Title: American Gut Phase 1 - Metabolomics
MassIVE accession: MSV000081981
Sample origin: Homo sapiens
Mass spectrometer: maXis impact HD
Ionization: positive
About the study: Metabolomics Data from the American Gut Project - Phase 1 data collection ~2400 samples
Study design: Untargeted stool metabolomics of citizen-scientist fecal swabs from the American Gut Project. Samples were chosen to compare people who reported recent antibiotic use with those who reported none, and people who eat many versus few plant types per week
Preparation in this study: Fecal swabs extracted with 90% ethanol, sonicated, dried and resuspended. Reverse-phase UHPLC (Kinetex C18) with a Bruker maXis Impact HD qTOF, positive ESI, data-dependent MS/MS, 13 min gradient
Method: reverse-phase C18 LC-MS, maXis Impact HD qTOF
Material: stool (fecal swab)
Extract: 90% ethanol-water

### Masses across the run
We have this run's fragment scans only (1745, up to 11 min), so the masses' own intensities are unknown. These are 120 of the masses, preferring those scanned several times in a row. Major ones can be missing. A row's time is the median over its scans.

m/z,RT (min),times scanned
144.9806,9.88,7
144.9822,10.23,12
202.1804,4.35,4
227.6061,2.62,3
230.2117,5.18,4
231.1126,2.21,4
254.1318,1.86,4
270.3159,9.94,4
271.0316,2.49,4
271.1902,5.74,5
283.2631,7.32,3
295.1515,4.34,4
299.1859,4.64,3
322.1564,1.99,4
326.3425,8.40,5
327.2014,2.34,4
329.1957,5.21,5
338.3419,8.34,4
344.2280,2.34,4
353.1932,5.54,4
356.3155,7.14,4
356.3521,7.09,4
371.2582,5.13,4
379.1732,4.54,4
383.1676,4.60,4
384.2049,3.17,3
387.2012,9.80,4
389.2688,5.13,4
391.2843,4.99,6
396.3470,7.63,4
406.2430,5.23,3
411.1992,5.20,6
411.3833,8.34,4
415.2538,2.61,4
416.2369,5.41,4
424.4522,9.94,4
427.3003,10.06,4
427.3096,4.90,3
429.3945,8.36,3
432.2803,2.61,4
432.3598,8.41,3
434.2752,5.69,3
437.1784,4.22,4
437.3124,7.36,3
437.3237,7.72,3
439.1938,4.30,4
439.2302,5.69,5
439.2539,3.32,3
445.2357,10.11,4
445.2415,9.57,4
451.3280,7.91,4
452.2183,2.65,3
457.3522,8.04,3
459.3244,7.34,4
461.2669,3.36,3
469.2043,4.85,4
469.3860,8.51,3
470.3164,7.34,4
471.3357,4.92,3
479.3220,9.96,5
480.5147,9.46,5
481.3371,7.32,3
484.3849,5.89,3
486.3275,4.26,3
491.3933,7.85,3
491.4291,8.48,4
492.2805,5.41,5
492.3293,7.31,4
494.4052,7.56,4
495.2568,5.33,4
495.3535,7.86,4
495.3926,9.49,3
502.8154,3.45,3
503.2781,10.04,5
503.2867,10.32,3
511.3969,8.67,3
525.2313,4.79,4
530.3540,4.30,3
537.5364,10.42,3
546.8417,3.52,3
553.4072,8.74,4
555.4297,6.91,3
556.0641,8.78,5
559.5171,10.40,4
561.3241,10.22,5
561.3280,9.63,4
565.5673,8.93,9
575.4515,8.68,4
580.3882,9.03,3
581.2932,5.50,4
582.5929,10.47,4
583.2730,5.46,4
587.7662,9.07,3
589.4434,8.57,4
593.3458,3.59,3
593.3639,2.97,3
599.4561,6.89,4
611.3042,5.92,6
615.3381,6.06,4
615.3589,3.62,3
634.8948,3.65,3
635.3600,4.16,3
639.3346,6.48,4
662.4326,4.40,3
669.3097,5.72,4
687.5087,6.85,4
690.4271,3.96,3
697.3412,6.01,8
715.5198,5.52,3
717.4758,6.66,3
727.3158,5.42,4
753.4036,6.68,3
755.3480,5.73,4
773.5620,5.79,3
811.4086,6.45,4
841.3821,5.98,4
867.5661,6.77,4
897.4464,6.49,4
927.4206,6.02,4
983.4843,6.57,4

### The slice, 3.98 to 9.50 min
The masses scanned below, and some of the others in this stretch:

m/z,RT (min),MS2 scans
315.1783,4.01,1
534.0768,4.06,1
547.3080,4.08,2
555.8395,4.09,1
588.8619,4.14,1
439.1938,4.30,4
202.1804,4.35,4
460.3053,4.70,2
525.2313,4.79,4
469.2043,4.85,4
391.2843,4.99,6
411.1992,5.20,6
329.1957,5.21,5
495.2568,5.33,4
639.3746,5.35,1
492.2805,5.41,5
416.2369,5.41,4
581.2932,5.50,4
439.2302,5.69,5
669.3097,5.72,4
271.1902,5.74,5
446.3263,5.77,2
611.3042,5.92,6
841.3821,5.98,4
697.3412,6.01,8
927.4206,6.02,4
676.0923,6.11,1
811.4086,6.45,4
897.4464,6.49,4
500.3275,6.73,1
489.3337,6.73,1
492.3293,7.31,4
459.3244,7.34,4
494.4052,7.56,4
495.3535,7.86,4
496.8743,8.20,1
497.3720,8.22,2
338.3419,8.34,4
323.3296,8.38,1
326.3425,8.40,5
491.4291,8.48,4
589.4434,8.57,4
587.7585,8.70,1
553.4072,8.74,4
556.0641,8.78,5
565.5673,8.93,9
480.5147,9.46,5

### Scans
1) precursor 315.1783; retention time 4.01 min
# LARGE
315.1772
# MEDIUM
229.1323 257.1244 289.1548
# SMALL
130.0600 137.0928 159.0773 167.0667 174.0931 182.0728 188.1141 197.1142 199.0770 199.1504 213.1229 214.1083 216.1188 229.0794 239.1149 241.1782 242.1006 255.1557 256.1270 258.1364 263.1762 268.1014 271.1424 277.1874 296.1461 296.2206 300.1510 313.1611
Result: Neutral losses: C2H4O2 to 255.1557, C2H2O3 to 241.1782.

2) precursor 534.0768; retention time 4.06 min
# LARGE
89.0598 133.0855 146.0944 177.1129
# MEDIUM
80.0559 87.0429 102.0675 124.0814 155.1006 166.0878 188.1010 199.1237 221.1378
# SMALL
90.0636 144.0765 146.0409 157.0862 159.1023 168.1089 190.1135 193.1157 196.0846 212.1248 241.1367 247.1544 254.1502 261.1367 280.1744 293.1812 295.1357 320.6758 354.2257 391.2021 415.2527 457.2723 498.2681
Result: Fragments with one fitting formula: 159.1023 C8H15O3+, 157.0862 C8H13O3+, 89.0598 C4H9O2+, 87.0429 C4H7O2+.

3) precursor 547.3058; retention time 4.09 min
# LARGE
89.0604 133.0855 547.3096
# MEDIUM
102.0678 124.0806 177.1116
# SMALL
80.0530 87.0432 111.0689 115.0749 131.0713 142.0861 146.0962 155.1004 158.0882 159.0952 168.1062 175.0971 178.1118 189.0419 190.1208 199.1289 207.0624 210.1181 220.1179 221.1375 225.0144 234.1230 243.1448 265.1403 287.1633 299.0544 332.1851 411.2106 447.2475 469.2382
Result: Fragments with one fitting formula: 146.0962 C10H12N+, 89.0604 C4H9O2+, 87.0432 C4H7O2+.

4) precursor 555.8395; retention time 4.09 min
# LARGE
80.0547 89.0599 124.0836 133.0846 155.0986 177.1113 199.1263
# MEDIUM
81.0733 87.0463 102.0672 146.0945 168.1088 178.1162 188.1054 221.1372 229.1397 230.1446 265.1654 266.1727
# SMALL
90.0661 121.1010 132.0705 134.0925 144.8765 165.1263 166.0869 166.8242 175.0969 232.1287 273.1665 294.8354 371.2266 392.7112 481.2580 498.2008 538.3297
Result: Fragments with one fitting formula: 166.0869 C9H12NO2+, 121.1010 C9H13+, 89.0599 C4H9O2+.

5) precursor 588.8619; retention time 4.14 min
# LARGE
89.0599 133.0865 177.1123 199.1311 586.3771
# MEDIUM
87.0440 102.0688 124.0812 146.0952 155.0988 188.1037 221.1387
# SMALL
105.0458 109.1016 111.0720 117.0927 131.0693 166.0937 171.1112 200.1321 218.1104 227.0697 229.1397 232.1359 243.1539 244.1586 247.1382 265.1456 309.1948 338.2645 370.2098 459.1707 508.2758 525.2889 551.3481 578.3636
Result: Fragments with one fitting formula: 109.1016 C8H13+, 89.0599 C4H9O2+, 87.0440 C4H7O2+.

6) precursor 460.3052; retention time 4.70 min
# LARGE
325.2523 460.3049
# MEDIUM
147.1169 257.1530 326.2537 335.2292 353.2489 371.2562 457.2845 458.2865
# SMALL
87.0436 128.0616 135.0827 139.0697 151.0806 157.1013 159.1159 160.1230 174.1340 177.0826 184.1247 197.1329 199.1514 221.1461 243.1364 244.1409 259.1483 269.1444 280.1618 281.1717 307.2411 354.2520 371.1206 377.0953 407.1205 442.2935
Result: Ion formula C27H42NO5+; adduct and structure open.

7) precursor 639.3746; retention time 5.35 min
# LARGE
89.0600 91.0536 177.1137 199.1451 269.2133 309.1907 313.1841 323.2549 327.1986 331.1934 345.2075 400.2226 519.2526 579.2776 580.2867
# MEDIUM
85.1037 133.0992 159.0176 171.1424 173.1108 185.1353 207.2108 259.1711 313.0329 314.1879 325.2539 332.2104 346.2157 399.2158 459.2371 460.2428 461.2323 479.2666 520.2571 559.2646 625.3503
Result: Fragments with one fitting formula: 91.0536 C7H7+, 89.0600 C4H9O2+.

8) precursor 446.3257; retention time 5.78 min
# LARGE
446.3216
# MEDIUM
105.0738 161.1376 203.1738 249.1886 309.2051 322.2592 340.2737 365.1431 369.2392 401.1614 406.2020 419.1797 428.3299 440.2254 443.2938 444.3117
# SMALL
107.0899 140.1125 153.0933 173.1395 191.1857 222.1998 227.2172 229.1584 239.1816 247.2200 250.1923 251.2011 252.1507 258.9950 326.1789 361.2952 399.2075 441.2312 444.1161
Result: Best ion formula, uncertain: C27H44NO4+.

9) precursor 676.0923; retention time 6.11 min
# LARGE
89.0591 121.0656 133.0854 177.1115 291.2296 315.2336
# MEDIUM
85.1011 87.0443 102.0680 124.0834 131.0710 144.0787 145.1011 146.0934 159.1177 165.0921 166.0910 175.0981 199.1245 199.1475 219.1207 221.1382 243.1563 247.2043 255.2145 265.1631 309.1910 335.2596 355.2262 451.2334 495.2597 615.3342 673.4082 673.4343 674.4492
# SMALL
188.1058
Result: Fragments with one fitting formula: 145.1011 C11H13+, 131.0710 C6H11O3+, 89.0591 C4H9O2+, 87.0443 C4H7O2+, 85.1011 C6H13+.

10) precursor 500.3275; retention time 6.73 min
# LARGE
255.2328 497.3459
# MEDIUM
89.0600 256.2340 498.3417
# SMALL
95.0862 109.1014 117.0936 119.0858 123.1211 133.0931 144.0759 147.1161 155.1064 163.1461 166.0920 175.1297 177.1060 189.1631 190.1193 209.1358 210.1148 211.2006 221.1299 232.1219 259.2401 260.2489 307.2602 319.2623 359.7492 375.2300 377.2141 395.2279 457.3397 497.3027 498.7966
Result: Fragments with one fitting formula: 144.0759 C5H10N3O2+, 95.0862 C7H11+, 89.0600 C4H9O2+.

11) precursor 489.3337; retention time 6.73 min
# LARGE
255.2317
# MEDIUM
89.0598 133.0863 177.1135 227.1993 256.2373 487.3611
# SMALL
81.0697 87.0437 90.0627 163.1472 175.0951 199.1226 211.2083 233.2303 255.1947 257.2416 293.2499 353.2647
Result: Fragments with one fitting formula: 89.0598 C4H9O2+, 87.0437 C4H7O2+.

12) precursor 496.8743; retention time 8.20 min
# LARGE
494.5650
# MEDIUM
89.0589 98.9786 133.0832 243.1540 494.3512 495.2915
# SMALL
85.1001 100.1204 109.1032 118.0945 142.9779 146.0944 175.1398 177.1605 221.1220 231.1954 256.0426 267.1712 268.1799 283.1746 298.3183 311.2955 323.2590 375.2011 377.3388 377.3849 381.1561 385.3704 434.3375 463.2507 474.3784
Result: Fragments with one fitting formula: 89.0589 C4H9O2+, 85.1001 C6H13+.

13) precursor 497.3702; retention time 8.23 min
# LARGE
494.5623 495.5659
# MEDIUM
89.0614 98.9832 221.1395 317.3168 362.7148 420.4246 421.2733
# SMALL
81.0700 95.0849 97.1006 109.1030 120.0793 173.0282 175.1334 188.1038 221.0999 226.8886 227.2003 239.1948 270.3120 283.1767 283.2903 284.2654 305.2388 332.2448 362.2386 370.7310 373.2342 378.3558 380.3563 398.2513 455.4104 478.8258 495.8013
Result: Fragments with one fitting formula: 97.1006 C7H13+, 95.0849 C7H11+, 81.0700 C6H9+.

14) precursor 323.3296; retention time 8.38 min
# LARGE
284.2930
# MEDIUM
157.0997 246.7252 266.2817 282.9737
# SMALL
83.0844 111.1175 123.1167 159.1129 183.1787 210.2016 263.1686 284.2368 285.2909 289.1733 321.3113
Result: Fragments with one fitting formula: 123.1167 C9H15+, 111.1175 C8H15+, 83.0844 C6H11+.

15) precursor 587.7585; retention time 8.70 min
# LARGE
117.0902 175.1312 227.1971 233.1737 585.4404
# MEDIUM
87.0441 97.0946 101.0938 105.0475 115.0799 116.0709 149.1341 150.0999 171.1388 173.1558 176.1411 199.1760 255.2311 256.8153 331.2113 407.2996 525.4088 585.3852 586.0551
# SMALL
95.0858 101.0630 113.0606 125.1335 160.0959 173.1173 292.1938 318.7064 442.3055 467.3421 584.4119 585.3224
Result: Fragments with one fitting formula: 173.1173 C9H17O3+, 116.0709 C5H10NO2+, 95.0858 C7H11+, 87.0441 C4H7O2+.

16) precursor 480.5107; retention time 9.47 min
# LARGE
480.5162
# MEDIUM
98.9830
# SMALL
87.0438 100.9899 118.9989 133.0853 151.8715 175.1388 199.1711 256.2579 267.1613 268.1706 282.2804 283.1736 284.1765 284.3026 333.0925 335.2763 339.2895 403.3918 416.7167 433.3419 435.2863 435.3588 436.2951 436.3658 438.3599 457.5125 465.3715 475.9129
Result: Best ion formula, uncertain: C32H66NO+. This scan alone may not settle the call.

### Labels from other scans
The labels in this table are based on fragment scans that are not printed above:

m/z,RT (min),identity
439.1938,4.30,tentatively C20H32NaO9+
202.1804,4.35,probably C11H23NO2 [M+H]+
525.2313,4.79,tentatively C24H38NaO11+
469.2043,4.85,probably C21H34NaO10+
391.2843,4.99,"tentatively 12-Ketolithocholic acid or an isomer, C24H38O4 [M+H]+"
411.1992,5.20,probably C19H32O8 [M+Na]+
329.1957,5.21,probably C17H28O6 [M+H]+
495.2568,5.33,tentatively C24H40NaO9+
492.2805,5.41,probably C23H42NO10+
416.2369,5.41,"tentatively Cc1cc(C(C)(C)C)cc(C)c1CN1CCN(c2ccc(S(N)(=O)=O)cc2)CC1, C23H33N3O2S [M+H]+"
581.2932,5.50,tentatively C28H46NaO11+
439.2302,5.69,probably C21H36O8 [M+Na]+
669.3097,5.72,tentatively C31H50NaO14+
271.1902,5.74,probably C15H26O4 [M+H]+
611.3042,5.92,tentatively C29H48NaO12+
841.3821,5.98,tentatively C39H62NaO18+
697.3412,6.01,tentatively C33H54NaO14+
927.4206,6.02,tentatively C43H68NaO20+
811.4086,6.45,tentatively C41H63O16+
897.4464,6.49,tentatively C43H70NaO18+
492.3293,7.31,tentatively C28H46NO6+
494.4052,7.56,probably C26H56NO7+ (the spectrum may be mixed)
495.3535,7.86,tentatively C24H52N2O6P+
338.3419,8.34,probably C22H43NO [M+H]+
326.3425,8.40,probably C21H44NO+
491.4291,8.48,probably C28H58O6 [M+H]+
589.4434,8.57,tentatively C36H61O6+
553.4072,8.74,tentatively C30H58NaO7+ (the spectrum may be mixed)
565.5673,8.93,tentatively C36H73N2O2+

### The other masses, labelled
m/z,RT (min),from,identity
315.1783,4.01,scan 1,unassigned
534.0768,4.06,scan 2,unassigned
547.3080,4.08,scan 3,unassigned
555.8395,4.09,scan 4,unassigned
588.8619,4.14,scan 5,unassigned
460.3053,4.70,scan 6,probably C27H42NO5+
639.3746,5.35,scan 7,unassigned
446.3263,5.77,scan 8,tentatively C27H44NO4+
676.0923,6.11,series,"likely a PEG-type polymer or detergent, one of a series with steps of C2H4O"
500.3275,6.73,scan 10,unassigned
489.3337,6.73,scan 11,unassigned
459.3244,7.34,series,"likely a PEG-type polymer or detergent, one of a series with steps of C2H4O"
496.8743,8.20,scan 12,unassigned
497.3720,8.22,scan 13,unassigned
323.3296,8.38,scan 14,unassigned
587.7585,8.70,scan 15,unassigned
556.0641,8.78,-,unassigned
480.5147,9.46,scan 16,tentatively C32H66NO+